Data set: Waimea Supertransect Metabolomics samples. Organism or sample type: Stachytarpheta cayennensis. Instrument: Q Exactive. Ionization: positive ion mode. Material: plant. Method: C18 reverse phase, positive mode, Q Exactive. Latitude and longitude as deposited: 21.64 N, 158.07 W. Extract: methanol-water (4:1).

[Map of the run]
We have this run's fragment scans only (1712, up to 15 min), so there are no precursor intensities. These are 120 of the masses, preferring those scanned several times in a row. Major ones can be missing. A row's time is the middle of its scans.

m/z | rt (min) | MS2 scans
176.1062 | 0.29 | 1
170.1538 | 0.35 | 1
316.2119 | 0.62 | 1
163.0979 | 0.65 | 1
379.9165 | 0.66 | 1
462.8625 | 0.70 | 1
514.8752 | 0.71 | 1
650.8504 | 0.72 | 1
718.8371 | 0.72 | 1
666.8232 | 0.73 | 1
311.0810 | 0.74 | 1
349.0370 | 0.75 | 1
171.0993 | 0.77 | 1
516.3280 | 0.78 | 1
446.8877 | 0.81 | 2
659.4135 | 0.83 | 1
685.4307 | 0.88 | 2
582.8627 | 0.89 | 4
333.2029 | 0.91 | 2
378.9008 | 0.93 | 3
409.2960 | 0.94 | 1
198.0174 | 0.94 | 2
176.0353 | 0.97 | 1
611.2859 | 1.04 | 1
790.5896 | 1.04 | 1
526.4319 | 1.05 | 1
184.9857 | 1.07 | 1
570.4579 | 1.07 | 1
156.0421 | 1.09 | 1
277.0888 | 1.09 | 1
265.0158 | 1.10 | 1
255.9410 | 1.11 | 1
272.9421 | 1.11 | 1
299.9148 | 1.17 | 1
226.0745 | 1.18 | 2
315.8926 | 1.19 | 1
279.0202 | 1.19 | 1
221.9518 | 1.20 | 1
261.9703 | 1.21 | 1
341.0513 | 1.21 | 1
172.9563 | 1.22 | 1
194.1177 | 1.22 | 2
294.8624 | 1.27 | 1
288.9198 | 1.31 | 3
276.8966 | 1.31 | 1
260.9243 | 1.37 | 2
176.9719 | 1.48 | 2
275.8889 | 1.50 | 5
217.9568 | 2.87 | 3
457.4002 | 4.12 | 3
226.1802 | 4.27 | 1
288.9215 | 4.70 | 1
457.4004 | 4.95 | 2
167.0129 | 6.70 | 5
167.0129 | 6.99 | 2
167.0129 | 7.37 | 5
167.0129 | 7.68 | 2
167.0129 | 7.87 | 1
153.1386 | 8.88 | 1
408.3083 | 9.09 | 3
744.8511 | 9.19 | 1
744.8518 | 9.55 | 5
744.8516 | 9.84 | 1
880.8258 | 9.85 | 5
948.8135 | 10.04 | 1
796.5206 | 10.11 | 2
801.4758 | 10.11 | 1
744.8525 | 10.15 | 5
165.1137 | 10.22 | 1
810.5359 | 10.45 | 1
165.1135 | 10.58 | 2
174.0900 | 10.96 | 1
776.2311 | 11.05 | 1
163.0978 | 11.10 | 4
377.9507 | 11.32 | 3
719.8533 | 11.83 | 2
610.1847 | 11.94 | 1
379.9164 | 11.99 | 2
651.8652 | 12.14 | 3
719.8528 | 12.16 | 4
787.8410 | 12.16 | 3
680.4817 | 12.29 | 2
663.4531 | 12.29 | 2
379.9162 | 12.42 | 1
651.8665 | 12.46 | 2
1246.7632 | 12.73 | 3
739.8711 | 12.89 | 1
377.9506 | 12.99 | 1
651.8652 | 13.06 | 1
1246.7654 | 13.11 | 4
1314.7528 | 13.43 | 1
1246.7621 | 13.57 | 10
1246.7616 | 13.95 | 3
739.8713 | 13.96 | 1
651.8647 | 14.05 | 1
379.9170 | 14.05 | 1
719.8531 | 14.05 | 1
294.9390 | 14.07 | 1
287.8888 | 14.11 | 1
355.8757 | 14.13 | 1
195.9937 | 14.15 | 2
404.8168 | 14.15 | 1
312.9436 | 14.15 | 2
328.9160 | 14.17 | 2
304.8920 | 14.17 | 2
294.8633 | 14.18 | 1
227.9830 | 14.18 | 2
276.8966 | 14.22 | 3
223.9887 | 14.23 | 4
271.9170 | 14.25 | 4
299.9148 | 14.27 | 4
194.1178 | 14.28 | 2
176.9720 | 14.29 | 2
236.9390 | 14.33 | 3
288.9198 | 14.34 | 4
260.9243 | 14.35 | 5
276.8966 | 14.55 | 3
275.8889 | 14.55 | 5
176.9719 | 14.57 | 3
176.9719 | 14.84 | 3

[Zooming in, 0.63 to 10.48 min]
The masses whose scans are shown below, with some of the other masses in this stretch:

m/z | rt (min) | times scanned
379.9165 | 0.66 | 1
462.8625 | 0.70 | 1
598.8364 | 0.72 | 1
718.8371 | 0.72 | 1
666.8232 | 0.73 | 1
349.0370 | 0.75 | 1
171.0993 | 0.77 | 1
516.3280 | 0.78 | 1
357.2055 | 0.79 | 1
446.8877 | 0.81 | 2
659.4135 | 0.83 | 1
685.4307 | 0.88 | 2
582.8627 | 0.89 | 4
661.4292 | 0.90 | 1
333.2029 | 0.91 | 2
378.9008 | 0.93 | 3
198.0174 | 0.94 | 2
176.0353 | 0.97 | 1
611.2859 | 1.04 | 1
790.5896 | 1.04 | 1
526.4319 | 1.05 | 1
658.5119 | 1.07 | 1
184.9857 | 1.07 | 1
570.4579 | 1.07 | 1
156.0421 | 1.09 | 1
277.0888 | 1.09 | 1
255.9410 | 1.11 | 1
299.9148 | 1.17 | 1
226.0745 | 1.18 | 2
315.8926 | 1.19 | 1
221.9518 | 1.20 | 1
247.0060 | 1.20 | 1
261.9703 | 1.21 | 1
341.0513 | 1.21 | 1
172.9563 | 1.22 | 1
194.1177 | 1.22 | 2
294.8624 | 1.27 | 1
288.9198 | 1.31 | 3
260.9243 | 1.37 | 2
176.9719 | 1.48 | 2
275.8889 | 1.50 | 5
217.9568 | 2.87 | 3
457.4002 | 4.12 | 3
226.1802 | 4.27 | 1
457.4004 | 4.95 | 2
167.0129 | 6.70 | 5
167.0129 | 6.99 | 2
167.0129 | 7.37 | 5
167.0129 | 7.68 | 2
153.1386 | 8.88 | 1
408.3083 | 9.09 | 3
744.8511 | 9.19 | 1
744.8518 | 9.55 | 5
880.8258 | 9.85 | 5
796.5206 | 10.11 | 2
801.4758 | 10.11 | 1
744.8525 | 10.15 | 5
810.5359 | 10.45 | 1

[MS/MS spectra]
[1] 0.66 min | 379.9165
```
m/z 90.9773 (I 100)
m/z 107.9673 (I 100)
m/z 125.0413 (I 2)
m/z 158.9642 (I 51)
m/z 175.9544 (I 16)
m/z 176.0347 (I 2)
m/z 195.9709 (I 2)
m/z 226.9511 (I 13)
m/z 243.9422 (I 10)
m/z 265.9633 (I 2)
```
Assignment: Reads as inorganic or metal-containing ion. Confidence 0.80.

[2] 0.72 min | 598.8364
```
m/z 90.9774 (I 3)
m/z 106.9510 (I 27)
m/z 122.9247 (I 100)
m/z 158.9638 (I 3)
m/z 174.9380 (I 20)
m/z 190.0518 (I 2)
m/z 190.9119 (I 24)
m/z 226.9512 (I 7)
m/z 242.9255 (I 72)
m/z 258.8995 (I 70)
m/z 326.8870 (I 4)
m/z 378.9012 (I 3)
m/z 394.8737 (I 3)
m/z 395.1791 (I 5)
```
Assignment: Reads as inorganic or metal-containing ion. Confidence 0.80.

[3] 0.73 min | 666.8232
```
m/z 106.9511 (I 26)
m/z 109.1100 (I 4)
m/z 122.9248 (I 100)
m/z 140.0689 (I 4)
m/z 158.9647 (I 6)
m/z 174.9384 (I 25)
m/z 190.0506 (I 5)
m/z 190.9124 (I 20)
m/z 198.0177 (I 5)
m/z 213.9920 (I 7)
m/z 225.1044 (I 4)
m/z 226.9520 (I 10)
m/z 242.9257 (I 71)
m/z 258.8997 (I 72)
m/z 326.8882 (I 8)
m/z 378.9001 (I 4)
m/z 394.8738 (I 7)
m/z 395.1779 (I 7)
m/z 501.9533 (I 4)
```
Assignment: Reads as inorganic or metal-containing ion. Confidence 0.80.

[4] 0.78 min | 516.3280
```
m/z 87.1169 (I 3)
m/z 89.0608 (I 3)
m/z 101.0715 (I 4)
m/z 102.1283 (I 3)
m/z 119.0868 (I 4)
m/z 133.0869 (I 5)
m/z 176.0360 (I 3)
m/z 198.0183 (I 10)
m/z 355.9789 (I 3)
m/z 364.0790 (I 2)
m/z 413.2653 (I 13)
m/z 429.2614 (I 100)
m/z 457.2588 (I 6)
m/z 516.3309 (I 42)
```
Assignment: Ion formula probably C28H47NNaO6+. Confidence 0.65.
Peak assignments:
- 516.3309 = C28H47NNaO6+ precursor
- 457.2588 = C25H38NaO6+ (C3H9N lost)
- 429.2614 = C24H38NaO5+ (C4H9NO lost)

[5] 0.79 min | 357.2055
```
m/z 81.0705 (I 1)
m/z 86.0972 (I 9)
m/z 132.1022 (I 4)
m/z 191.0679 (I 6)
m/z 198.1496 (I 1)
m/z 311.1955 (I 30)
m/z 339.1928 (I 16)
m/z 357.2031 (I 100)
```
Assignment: No confident formula. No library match.

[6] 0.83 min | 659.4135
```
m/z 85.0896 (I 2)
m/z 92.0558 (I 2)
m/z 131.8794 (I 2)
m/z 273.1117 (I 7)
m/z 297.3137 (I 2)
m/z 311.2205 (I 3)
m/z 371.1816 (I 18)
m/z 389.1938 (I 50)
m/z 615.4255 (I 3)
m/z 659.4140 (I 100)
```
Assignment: Ion C36H60NaO9+, likely [M+Na]+ of C36H60O9; structure open. Confidence 0.81.
Peak assignments:
- 659.4140 = C36H60NaO9+ precursor
- 615.4255 = C35H60NaO7+ (CO2 lost)
- 389.1938 = C20H30NaO6+
- 311.2205 = C16H32NaO4+
- 273.1117 = C14H18NaO4+

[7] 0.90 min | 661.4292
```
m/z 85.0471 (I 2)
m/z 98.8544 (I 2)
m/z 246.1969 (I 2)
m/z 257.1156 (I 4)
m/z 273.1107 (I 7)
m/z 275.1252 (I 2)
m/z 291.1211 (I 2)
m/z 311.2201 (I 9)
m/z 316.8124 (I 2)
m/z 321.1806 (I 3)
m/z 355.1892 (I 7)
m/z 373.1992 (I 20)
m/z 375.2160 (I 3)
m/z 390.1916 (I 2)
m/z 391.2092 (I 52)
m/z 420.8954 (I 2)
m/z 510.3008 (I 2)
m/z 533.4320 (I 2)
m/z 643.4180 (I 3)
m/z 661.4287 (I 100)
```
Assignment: Ion formula probably C36H62NaO9+. Confidence 0.70.
Peak assignments:
- 661.4287 = C36H62NaO9+ precursor
- 643.4180 = C36H60NaO8+ (H2O lost)
- 391.2092 = C20H32NaO6+
- 375.2160 = C20H32NaO5+
- 373.1992 = C20H30NaO5+
- 355.1892 = C20H28NaO4+
- 311.2201 = C16H32NaO4+
- 291.1211 = C14H20NaO5+
- 273.1107 = C14H18NaO4+
- 257.1156 = C14H18NaO3+

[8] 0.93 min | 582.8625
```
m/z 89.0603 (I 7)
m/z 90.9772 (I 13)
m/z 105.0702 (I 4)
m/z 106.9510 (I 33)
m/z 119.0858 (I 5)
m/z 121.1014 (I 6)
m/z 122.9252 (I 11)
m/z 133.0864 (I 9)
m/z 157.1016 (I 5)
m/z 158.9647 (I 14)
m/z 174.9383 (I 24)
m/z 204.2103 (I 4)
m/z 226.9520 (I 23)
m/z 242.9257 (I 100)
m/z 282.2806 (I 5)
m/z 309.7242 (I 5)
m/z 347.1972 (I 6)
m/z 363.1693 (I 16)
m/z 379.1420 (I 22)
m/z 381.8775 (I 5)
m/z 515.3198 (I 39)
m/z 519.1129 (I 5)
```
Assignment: Reads as inorganic or metal-containing ion. This scan alone may not settle the call. Confidence 0.78.

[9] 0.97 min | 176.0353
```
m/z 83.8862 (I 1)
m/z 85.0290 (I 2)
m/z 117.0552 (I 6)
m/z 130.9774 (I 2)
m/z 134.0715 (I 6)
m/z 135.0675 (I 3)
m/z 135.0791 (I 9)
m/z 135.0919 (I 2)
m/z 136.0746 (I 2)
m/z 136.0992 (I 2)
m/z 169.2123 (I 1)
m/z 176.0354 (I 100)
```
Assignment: Mass differences fit C2H7N to 130.9774. No confident formula. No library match.

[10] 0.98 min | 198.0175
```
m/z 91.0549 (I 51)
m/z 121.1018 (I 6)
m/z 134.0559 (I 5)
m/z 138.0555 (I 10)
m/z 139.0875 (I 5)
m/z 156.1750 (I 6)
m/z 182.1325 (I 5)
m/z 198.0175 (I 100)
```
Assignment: No confident formula. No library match.

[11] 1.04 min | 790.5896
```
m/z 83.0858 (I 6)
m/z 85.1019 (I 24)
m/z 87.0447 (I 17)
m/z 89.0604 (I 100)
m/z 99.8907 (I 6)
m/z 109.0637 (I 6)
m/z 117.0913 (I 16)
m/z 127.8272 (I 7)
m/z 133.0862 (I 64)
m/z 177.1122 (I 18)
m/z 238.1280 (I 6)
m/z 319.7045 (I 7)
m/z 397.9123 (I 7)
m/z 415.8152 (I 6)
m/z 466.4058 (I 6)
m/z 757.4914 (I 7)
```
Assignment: Ion C39H84NO14+, likely [M+NH4]+ of C39H80O14; structure open. Confidence 0.81.
Chance of each structure for C39H80O14 [M+NH4]+:
- CCCCCCCCCCCCCOCCOCCOCCOCCOCCOCCOCCOCCOCCOCCOCCOCCOCCO 0.45
- CC(C)CCCCCCCCCCOCCOCCOCCOCCOCCOCCOCCOCCOCCOCCOCCOCCOCCO 0.05
- something else 0.50
Peak assignments:
- 177.1122 = C8H17O4+
- 133.0862 = C6H13O3+
- 117.0913 = C6H13O2+
- 89.0604 = C4H9O2+
- 87.0447 = C4H7O2+
- 85.1019 = C6H13+
- 83.0858 = C6H11+

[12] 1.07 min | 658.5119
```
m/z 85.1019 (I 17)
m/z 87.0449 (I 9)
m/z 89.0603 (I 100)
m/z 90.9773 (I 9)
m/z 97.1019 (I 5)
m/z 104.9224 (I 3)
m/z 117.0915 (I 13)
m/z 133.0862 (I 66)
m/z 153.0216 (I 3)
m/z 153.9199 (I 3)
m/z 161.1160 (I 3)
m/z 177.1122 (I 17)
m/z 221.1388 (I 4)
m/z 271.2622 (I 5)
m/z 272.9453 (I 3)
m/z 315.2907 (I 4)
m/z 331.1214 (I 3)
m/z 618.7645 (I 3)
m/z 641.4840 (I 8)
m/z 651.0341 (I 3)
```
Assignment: [M+NH4]+ of C33H68O11; a weak lead is C13-Alcohol-10-ethoxylate, CCCCCCCCCCCCCOCCOCCOCCOCCOCCOCCOCCOCCOCCOCCO or something close to it. Confidence 0.52. Class: Organooxygen compounds.
Chance of each structure for C33H68O11 [M+NH4]+:
- C13-Alcohol-10-ethoxylate, CCCCCCCCCCCCCOCCOCCOCCOCCOCCOCCOCCOCCOCCOCCO 0.23
- CC(C)CCCCCCCCCCOCCOCCOCCOCCOCCOCCOCCOCCOCCOCCO 0.05
- something else 0.72
Peak assignments:
- 641.4840 = C33H69O11+ (NH3 lost)
- 315.2907 = C19H39O3+
- 221.1388 = C10H21O5+
- 177.1122 = C8H17O4+
- 133.0862 = C6H13O3+
- 117.0915 = C6H13O2+
- 97.1019 = C7H13+
- 89.0603 = C4H9O2+
- 87.0449 = C4H7O2+
- 85.1019 = C6H13+

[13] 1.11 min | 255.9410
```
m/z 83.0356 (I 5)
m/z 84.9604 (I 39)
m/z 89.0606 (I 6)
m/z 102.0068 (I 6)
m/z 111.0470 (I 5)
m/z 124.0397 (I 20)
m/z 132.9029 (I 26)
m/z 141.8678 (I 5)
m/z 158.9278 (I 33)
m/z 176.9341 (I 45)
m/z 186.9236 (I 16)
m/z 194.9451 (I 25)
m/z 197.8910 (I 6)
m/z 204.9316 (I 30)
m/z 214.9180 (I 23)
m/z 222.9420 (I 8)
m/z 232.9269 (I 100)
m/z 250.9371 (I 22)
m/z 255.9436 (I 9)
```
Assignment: Reads as inorganic or metal-containing ion. Confidence 0.80.

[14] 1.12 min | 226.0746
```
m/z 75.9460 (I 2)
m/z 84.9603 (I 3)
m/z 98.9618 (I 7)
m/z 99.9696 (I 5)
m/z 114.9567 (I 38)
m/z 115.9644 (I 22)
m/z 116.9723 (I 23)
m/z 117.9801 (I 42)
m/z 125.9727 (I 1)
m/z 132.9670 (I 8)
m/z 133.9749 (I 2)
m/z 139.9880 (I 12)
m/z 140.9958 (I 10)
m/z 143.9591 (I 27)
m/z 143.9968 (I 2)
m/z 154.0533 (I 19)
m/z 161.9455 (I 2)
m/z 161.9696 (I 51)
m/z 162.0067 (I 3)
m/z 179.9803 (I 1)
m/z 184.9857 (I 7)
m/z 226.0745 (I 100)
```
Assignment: Ion formula probably C7H16NO5S+. Another ion of the same compound would help confirm this. Much of the strong signal is not assigned to this ion.

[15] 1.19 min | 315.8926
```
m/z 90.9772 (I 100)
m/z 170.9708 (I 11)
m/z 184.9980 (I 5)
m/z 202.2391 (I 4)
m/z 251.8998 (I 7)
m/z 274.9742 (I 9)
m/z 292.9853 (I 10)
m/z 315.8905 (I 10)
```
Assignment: Reads as inorganic or metal-containing ion. Confidence 0.65.

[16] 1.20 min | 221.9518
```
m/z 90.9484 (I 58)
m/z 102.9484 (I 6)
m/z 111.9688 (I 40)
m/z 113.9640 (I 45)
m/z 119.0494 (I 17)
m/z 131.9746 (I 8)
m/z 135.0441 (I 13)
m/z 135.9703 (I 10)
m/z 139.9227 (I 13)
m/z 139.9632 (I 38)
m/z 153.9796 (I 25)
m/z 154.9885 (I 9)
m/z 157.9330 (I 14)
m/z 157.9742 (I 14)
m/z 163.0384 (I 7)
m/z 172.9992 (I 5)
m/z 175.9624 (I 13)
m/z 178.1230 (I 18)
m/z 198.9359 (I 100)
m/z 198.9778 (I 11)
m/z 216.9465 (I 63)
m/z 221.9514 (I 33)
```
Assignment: Reads as inorganic or metal-containing ion. Confidence 0.65.

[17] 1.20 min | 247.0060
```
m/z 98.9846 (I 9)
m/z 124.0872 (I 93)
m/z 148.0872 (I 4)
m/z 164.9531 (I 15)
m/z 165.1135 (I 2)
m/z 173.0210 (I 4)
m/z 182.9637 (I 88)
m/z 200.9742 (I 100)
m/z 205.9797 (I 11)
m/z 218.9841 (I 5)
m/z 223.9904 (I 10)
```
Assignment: Reads as inorganic or metal-containing ion. Confidence 0.80.

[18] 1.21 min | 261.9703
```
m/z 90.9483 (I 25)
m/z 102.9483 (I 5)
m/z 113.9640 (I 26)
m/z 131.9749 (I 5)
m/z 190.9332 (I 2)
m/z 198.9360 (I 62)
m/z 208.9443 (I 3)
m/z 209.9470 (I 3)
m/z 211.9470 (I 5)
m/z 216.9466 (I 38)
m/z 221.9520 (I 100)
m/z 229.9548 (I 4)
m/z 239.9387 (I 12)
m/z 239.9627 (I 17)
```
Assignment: Reads as inorganic or metal-containing ion. Confidence 0.65.

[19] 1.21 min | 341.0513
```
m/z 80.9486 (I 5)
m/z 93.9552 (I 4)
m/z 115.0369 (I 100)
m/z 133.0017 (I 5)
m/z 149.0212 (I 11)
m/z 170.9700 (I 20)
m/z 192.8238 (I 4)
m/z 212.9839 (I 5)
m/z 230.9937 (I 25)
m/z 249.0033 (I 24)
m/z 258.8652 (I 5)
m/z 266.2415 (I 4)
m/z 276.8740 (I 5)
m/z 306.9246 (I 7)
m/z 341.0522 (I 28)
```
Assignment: Candidate ion formulas, none certain: C11H15N2NaO7P+ 0.10. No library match.

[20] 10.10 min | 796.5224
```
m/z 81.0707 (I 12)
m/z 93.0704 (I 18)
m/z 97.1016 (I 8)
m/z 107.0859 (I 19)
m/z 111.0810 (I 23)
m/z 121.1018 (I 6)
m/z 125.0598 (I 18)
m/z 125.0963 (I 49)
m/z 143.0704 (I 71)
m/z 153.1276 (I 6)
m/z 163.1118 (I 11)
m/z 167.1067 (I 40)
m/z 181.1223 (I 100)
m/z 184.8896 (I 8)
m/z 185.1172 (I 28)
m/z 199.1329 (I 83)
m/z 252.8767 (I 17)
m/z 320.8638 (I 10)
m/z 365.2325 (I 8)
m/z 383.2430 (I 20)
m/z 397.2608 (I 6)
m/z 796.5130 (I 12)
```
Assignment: Level 3: C43H70O12 | [M+NH4]+ | Trinactin or isomer | CCC1CC2CCC(O2)C(C)C(=O)OC(CC)CC2CCC(O2)C(C)C(=O)OC(CC)CC2CCC(O2)C(C)C(=O)OC(C)CC2CCC(O2)C(C)C(=O)O1.
Peak assignments:
- 397.2608 = C22H37O6+
- 383.2430 = C21H35O6+
- 365.2325 = C21H33O5+
- 199.1329 = C11H19O3+
- 185.1172 = C10H17O3+
- 181.1223 = C11H17O2+
- 167.1067 = C10H15O2+
- 163.1118 = C11H15O+
- 153.1276 = C10H17O+
- 143.0704 = C7H11O3+
- 125.0963 = C8H13O+
- 125.0598 = C7H9O2+
- 121.1018 = C9H13+
- 111.0810 = C7H11O+
- 107.0859 = C8H11+
- 97.1016 = C7H13+
- 93.0704 = C7H9+
- 81.0707 = C6H9+

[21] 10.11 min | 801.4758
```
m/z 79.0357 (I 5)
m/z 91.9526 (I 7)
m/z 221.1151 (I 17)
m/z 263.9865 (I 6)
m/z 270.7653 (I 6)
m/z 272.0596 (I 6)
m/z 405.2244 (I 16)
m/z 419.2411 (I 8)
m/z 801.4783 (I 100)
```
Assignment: Appears at about the same time as scan 20, and together they fit one molecule, C43H70O12, as [M+NH4]+ there and [M+Na]+ here. From this scan alone: [M+Na]+ of C43H70O12; a weak lead is CCC1CC2CCC(O2)C(C)C(=O)OC(C)CC2CCC(O2)C(C)C(=O)OC(C(C)C)CC2CCC(O2)C(C)C(=O)OC(C)CC2CCC(O2)C(C)C(=O)O1 or something close to it. Confidence 0.51.
Peak assignments:
- 801.4783 = C43H70NaO12+ precursor
- 419.2411 = C22H36NaO6+
- 405.2244 = C30H29O+
- 221.1151 = C11H18NaO3+

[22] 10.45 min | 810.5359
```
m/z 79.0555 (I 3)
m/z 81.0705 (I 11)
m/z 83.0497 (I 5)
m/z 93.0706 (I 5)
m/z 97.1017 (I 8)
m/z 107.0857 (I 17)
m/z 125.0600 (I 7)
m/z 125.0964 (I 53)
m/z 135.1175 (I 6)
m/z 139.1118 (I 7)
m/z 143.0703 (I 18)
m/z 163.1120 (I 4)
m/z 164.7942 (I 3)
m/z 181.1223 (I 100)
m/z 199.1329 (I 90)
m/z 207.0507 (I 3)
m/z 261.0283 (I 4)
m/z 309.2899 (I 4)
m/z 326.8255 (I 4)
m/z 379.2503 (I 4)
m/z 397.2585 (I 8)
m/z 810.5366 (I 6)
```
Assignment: [M+NH4]+ of C44H72O12; a weak lead is CCC1CC2CCC(O2)C(C)C(=O)OC(C(C)C)CC2CCC(O2)C(C)C(=O)OC(CC)CC2CCC(O2)C(C)C(=O)OC(C)CC2CCC(O2)C(C)C(=O)O1 or something close to it. Confidence 0.53.
Peak assignments:
- 810.5366 = C44H76NO12+ precursor
- 397.2585 = C22H37O6+
- 199.1329 = C11H19O3+
- 181.1223 = C11H17O2+
- 143.0703 = C7H11O3+
- 139.1118 = C9H15O+
- 135.1175 = C10H15+
- 125.0964 = C8H13O+
- 125.0600 = C7H9O2+
- 107.0857 = C8H11+
- 97.1017 = C7H13+
- 93.0706 = C7H9+
- 83.0497 = C5H7O+
- 81.0705 = C6H9+

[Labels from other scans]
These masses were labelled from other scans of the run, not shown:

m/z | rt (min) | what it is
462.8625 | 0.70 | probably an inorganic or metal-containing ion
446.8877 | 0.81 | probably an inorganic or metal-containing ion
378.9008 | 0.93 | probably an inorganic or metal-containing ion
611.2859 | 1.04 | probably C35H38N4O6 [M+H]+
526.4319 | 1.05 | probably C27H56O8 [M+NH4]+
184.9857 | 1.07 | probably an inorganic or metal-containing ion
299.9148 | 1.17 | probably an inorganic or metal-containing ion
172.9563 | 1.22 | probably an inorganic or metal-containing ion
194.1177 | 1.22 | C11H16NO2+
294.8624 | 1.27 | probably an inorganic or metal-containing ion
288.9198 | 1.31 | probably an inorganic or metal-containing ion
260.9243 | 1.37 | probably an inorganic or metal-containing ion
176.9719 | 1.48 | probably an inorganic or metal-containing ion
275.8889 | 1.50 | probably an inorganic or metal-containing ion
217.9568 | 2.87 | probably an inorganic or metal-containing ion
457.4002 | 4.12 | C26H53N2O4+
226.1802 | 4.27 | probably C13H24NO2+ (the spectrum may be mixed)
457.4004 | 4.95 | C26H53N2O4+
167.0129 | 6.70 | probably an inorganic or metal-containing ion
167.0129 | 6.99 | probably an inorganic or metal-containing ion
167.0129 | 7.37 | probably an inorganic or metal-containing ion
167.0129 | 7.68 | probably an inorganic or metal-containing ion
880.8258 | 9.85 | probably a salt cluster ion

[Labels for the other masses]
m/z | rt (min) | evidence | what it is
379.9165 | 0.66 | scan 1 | probably an inorganic or metal-containing ion
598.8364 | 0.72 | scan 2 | probably an inorganic or metal-containing ion
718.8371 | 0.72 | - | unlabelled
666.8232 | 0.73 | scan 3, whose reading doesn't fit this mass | unlabelled
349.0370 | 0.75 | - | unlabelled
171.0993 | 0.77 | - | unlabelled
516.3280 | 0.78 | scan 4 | tentatively C28H47NNaO6+
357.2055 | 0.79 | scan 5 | unlabelled
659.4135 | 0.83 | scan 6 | probably C36H60O9 [M+Na]+
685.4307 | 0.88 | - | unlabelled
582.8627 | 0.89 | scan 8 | probably an inorganic or metal-containing ion
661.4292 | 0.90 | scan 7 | tentatively C36H62NaO9+
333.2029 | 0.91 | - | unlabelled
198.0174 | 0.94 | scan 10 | unlabelled
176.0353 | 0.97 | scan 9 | unlabelled
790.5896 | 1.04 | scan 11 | probably C39H80O14 [M+NH4]+
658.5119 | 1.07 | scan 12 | tentatively C13-Alcohol-10-ethoxylate or an isomer, C33H68O11 [M+NH4]+, usually a lab contaminant
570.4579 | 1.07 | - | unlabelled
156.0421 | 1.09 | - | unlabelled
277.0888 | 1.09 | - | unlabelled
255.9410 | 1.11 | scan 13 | probably an inorganic or metal-containing ion
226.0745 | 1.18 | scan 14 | tentatively C7H16NO5S+ (the spectrum may be mixed)
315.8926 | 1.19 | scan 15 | probably an inorganic or metal-containing ion
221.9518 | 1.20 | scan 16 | probably an inorganic or metal-containing ion
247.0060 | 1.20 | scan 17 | probably an inorganic or metal-containing ion
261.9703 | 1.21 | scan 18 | probably an inorganic or metal-containing ion
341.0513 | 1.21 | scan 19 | unlabelled
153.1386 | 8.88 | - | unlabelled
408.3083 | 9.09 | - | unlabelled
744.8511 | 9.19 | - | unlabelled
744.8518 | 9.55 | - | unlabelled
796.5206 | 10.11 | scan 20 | tentatively Trinactin or an isomer, C43H70O12 [M+NH4]+
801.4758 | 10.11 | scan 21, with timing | tentatively CCC1CC2CCC(O2)C(C)C(=O)OC(C)CC2CCC(O2)C(C)C(=O)OC(C(C)C)CC2CCC(O2)C(C)C(=O)OC(C)CC2CCC(O2)C(C)C(=O)O1 or an isomer, C43H70O12 [M+Na]+, though it may just be [M+Na]+ of the molecule that gives 796.5206 (tentatively Trinactin or an isomer)
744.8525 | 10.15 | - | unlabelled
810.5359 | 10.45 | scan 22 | tentatively CCC1CC2CCC(O2)C(C)C(=O)OC(C(C)C)CC2CCC(O2)C(C)C(=O)OC(CC)CC2CCC(O2)C(C)C(=O)OC(C)CC2CCC(O2)C(C)C(=O)O1 or an isomer, C44H72O12 [M+NH4]+